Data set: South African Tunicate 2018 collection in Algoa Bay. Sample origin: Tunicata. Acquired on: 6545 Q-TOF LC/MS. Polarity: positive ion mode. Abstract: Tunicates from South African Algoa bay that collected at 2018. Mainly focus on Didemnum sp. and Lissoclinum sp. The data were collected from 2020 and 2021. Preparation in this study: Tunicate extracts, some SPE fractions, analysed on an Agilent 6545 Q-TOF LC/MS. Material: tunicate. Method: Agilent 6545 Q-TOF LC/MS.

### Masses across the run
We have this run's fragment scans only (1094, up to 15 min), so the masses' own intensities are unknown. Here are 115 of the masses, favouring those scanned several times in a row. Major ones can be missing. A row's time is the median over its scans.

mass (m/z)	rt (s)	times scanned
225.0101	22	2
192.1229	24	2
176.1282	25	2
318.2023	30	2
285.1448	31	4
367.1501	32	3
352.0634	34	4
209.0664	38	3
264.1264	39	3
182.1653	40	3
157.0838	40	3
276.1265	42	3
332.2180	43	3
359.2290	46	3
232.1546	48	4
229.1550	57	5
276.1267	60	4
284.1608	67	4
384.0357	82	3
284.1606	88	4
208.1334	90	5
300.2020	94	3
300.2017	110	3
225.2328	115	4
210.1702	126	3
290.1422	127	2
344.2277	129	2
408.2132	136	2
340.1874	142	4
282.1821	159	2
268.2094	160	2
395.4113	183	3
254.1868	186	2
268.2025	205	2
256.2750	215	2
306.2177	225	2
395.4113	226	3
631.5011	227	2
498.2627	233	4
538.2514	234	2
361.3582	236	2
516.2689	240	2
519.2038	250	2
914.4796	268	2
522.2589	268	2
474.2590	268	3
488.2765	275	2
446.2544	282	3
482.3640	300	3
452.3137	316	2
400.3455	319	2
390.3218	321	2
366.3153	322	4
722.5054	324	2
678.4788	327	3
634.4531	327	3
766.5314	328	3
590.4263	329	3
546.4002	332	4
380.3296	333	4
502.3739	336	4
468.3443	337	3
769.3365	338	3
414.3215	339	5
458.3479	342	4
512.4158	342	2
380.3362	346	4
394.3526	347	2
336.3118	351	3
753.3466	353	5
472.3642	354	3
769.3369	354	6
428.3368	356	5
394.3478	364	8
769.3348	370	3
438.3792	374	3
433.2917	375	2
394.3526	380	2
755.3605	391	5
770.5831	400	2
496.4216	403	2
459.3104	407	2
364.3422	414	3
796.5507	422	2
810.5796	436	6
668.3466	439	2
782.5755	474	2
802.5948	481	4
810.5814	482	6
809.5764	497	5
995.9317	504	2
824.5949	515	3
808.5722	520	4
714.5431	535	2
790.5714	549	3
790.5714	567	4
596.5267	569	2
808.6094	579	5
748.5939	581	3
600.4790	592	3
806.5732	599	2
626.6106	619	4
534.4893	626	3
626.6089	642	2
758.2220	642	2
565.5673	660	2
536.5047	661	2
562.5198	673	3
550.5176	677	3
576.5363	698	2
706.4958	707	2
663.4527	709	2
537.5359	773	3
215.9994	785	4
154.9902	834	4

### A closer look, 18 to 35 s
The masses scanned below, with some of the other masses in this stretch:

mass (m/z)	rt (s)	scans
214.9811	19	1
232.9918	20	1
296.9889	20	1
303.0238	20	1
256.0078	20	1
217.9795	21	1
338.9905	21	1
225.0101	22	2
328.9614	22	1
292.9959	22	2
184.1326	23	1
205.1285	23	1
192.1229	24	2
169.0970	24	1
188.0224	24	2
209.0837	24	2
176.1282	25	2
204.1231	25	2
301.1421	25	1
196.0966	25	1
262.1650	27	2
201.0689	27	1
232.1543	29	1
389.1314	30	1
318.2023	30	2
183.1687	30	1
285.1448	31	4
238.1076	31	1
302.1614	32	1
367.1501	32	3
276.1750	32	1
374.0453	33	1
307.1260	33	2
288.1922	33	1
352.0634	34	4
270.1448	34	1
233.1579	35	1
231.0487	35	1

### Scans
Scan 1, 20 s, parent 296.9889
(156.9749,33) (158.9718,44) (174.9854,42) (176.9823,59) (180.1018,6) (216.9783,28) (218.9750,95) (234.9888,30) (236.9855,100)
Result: Likely inorganic or metal-containing ion.

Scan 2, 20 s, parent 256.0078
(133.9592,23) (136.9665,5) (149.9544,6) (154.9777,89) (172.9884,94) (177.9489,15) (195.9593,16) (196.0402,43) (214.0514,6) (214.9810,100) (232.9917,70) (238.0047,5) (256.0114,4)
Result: Likely inorganic or metal-containing ion. This scan alone may not settle the call.

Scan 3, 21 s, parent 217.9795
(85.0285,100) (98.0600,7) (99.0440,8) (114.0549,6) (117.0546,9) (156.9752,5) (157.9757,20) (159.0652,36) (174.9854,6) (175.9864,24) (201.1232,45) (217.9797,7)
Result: Likely inorganic or metal-containing ion. This scan alone may not settle the call.

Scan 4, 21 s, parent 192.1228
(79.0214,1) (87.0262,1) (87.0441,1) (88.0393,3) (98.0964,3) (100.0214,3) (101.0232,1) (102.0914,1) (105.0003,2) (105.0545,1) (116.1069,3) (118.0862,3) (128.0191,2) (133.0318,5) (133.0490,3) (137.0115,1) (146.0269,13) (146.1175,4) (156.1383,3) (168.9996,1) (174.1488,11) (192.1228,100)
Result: Precursor loses CH2O2 to 146.1175, C3H9N to 133.0490. Fragments with one fitting formula: 118.0862 C5H12NO2+, 105.0545 C4H9O3+, 98.0964 C6H12N+, 88.0393 C3H6NO2+, 87.0441 C4H7O2+. Formula: undetermined. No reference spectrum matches.

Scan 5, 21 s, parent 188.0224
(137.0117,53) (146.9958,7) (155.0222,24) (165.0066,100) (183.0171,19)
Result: Likely calcium adduct ion: CaC5H10NO4+.

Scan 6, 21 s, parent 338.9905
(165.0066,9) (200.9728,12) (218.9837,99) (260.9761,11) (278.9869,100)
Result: Likely inorganic or metal-containing ion.

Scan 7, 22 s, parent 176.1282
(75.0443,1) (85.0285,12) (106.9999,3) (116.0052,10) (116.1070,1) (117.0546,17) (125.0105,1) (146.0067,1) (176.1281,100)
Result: Composition C8H18NO3+; not identified further.
Possible structures for C8H18NO3 [M]+ (probability): [(2R)-2-hydroxy-4-methoxy-4-oxobutyl]-trimethylazanium, COC(=O)CC(O)C[N+](C)(C)C (0.13); none of these (0.87)
Peaks: 176.1281 C8H18NO3+ precursor; 117.0546 C5H9O3+ (loss of C3H9N); 116.1070 C6H14NO+ (loss of C2H4O2); 85.0285 C4H5O2+; 75.0443 C3H7O2+ (loss of C5H11NO)

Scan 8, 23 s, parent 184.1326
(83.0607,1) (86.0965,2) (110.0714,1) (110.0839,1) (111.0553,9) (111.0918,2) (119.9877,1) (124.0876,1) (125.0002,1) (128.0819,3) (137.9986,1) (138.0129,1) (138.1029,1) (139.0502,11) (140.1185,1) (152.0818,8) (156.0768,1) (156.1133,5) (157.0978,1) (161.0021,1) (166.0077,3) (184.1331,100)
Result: Ion formula probably C10H18NO2+. This scan alone may not settle the call.

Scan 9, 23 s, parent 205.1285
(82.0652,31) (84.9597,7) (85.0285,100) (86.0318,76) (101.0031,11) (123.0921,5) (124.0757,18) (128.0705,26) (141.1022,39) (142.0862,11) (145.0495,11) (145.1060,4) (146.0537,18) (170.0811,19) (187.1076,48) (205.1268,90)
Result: Precursor loses C3H9N to 146.0537. Formula: undetermined. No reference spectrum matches.

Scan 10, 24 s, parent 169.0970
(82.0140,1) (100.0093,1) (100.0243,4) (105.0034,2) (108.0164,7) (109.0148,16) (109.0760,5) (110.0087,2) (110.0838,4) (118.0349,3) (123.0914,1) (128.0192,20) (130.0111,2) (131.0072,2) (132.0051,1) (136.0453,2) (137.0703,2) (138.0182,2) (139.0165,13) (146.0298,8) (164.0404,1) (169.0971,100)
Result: Ion formula probably C8H13N2O2+.

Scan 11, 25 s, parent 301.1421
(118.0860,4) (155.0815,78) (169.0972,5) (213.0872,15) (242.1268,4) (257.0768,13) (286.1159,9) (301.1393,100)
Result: Formula: undetermined. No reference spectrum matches.

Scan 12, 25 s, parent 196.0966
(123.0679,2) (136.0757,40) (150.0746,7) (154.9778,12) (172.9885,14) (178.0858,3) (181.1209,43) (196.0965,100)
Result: Likely formula C10H13NO3 ([M+H]+, ion C10H14NO3+).

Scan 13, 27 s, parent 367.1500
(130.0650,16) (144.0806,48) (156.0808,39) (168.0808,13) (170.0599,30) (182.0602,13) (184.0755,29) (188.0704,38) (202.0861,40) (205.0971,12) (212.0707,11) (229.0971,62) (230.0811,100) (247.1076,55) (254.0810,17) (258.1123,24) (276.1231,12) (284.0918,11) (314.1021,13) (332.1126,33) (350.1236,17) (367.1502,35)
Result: [M+H]+ of C17H22N2O7; probably 1-beta-D-Glucopyranosyl-L-tryptophan, NC(Cc1cn(C2OC(CO)C(O)C(O)C2O)c2ccccc12)C(=O)O or a near isomer.
Peaks: 367.1502 C17H23N2O7+ precursor; 350.1236 C17H20NO7+ (loss of NH3); 332.1126 C17H18NO6+ (loss of H2O + NH3); 314.1021 C17H16NO5+ (loss of 2 H2O + NH3); 284.0918 C16H14NO4+; 276.1231 C15H18NO4+ (loss of C2H5NO3); 258.1123 C15H16NO3+ (loss of C2H7NO4); 254.0810 C15H12NO3+; 247.1076 C13H15N2O3+ (loss of C4H8O4); 230.0811 C13H12NO3+ (loss of C4H11NO4); 229.0971 C13H13N2O2+ (loss of C4H10O5); 205.0971 C11H13N2O2+ (loss of C6H10O5); 202.0861 C12H12NO2+ (loss of C5H11NO5); 188.0704 C11H10NO2+ (loss of C6H13NO5); 184.0755 C12H10NO+ (loss of C5H13NO6); 182.0602 C12H8NO+; 170.0599 C11H8NO+ (loss of C6H15NO6); 168.0808 C12H10N+ (loss of C5H13NO7); 156.0808 C11H10N+; 144.0806 C10H10N+; 130.0650 C9H8N+

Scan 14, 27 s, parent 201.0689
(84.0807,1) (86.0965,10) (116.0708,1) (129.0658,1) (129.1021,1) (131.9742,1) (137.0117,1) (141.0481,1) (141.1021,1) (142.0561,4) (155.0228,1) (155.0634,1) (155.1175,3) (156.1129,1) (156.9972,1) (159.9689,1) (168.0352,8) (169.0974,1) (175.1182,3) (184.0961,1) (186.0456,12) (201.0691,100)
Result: Likely formula C8H12N2O2S ([M+H]+, ion C8H13N2O2S+).
Peaks: 201.0691 C8H13N2O2S+ precursor; 186.0456 C7H10N2O2S+•; 169.0974 C8H13N2O2+ (loss of S); 168.0352 C7H8N2OS+•; 155.0634 C7H11N2S+ (loss of CH2O2); 141.1021 C7H13N2O+ (loss of COS); 141.0481 C6H9N2S+ (loss of C2H4O2); 129.1021 C6H13N2O+ (loss of C2OS); 129.0658 C5H9N2O2+ (loss of C3H4S); 116.0708 C5H10NO2+ (loss of C3H3NS); 86.0965 C5H12N+ (loss of C3HNO2S); 84.0807 C5H10N+ (loss of C3H3NO2S)

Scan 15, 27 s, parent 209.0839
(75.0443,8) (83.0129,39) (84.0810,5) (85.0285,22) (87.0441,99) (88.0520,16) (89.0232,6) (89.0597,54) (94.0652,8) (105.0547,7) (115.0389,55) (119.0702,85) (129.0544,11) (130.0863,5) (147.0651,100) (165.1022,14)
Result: Candidate ion formulas, none certain: C8H17O4S+ 0.65. The first would be C8H16O4S as [M+H]+. Assuming C8H17O4S+: peaks explained: 147.0651 C6H11O4+, 129.0544 C6H9O3+, 119.0702 C5H11O3+, 115.0389 C5H7O3+, 105.0547 C4H9O3+, 89.0597 C4H9O2+, 89.0232 C3H5O3+, 87.0441 C4H7O2+, 85.0285 C4H5O2+, 83.0129 C4H3O2+, 75.0443 C3H7O2+. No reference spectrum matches.

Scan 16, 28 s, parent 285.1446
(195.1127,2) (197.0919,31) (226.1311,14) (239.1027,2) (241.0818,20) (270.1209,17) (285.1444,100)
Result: Putatively Palythene (C13H20N2O5, [M+H]+): CC=CNC1=C(OC)C(=NCC(=O)O)CC(O)(CO)C1 Could also be CCC=NC1=C(OC)C(=NCC(=O)O)CC(O)(CO)C1. Belongs to Organic acids and derivatives / Carboxylic acids and derivatives.
Peaks: 285.1444 C13H21N2O5+ precursor; 270.1209 C12H18N2O5+•; 241.0818 C10H13N2O5+ (loss of C3H8); 239.1027 C11H15N2O4+ (loss of C2H6O); 226.1311 C11H18N2O3+•; 197.0919 C9H13N2O3+ (loss of C4H8O2); 195.1127 C10H15N2O2+ (loss of C3H6O3)

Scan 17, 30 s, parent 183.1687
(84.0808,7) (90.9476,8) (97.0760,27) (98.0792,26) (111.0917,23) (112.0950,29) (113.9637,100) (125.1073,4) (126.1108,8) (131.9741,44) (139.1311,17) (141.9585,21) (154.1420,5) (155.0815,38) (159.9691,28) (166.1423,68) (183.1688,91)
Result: Composition C10H20N3+; not identified further. What was isolated is the M+1 isotope of that ion.

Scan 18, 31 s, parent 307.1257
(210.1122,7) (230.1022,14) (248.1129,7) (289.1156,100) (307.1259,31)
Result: Elutes with scan 16, and together they fit one molecule, C13H20N2O5, as [M+H]+ there and [M+Na]+ here. That would make the ion C13H20N2NaO5+.
Possible structures for C13H20N2O5 [M+Na]+ (probability): Palythene, CC=CNC1=C(OC)C(=NCC(=O)O)CC(O)(CO)C1 (0.19); COC1=C(NCC(=O)O)CCCCCC1=NCC(=O)O (0.05); none of these (0.76)
Peaks: 307.1259 C13H20N2NaO5+ precursor; 289.1156 C13H18N2NaO4+ (loss of H2O); 230.1022 C10H16NO5+ (loss of C3H4NNa); 210.1122 C11H16NO3+ (loss of C2H4NNaO2)

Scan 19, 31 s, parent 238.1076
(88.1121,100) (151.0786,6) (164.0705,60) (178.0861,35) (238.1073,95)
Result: Ion formula probably C12H16NO4+.

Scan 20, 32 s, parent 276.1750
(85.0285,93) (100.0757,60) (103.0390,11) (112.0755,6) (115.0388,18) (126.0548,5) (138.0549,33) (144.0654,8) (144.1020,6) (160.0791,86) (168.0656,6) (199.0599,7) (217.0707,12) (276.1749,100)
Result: Fragments with one fitting formula: 85.0285 C4H5O2+. Formula: undetermined. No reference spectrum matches.

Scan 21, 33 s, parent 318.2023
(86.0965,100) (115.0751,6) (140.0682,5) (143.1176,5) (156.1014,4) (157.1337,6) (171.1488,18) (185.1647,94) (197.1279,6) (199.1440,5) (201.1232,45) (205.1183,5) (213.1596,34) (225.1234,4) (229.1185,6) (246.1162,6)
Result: [M+H]+ of C14H27N3O5; a weak lead is Ile-Ser-Val, CCC(C)C(N)C(=O)NC(CO)C(=O)NC(C(=O)O)C(C)C or something close to it. Class: Polypeptides.
Peaks: 229.1185 C10H17N2O4+ (loss of C4H11NO); 225.1234 C11H17N2O3+; 213.1596 C11H21N2O2+ (loss of C3H7NO3); 205.1183 C8H17N2O4+ (loss of C6H11NO); 201.1232 C9H17N2O3+ (loss of C5H11NO2); 199.1440 C10H19N2O2+ (loss of C4H9NO3); 197.1279 C10H17N2O2+ (loss of C4H11NO3); 185.1647 C10H21N2O+ (loss of C4H7NO4); 171.1488 C9H19N2O+ (loss of C5H9NO4); 157.1337 C8H17N2O+ (loss of C6H11NO4); 156.1014 C8H14NO2+ (loss of C6H14N2O3); 143.1176 C7H15N2O+ (loss of C7H13NO4); 115.0751 C6H11O2+; 86.0965 C5H12N+

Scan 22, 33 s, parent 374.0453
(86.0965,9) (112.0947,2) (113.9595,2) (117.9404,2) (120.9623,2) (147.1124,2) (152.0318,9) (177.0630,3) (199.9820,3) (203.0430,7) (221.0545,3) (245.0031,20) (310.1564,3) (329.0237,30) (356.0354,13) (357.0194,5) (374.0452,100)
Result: Composition C11H17N3NaO6S2+; not identified further. Another ion of the same compound would help confirm this.
Peaks: 374.0452 C11H17N3NaO6S2+ precursor; 357.0194 C11H14N2NaO6S2+ (loss of NH3); 356.0354 C11H15N3NaO5S2+ (loss of H2O); 329.0237 C10H14N2NaO5S2+ (loss of CH3NO); 245.0031 C6H10N2NaO3S2+ (loss of C5H7NO3); 203.0430 C8H8N2NaO3+ (loss of C3H9NO3S2); 199.9820 C5H7NNaO2S2+ (loss of C6H10N2O4); 177.0630 C7H10N2NaO2+ (loss of C4H7NO4S2); 147.1124 C6H15N2O2+; 86.0965 C5H12N+

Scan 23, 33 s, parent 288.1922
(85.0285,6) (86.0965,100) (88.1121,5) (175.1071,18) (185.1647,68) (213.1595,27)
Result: Likely formula C13H25N3O4 ([M+H]+, ion C13H26N3O4+). Class: Polypeptides.
Peaks: 213.1595 C11H21N2O2+ (loss of C2H5NO2); 185.1647 C10H21N2O+ (loss of C3H5NO3); 175.1071 C7H15N2O3+ (loss of C6H11NO); 88.1121 C5H14N+; 86.0965 C5H12N+; 85.0285 C4H5O2+

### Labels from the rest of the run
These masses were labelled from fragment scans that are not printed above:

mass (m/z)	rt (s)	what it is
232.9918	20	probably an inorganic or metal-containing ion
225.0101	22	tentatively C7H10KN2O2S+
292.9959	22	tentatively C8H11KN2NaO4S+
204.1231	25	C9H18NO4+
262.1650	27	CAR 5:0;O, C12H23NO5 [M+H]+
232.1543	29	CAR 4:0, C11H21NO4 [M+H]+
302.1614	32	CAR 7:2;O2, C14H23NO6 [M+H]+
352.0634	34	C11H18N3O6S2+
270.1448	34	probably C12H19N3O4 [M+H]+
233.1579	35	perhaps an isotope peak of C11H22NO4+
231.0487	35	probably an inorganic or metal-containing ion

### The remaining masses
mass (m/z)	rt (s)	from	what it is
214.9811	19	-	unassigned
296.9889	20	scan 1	probably an inorganic or metal-containing ion
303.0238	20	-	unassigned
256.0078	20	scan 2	probably an inorganic or metal-containing ion
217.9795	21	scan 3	probably an inorganic or metal-containing ion
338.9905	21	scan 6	probably an inorganic or metal-containing ion
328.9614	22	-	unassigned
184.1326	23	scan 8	tentatively C10H18NO2+
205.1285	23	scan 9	unassigned
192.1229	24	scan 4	unassigned
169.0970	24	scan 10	tentatively C8H13N2O2+
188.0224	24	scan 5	probably a calcium adduct ion
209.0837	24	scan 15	unassigned
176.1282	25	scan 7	C8H18NO3+
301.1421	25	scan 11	unassigned
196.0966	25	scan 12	probably C10H13NO3 [M+H]+
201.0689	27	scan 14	probably C8H12N2O2S [M+H]+
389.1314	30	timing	probably [M+Na]+ of the molecule that gives 367.1501 (likely 1-beta-D-Glucopyranosyl-L-tryptophan or an isomer)
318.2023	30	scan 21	tentatively Ile-Ser-Val or an isomer, C14H27N3O5 [M+H]+
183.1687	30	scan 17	perhaps an isotope peak of C10H20N3+
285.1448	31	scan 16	putatively Palythene or an isomer, C13H20N2O5 [M+H]+
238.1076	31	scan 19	tentatively C12H16NO4+
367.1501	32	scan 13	likely 1-beta-D-Glucopyranosyl-L-tryptophan or an isomer, C17H22N2O7 [M+H]+
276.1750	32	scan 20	unassigned
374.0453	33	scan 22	probably C11H17N3NaO6S2+
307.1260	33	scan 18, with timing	probably [M+Na]+ of the molecule that gives 285.1448 (putatively Palythene or an isomer)
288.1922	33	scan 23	probably C13H25N3O4 [M+H]+

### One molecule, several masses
- At 31 s, 2 masses probably come from one molecule, putatively Palythene or an isomer (C13H20N2O5): 285.1448 [M+H]+ and 307.1260 [M+Na]+.
- At 32 s, 2 masses probably come from one molecule, likely 1-beta-D-Glucopyranosyl-L-tryptophan or an isomer (C17H22N2O7): 367.1501 [M+H]+ and 389.1314 [M+Na]+.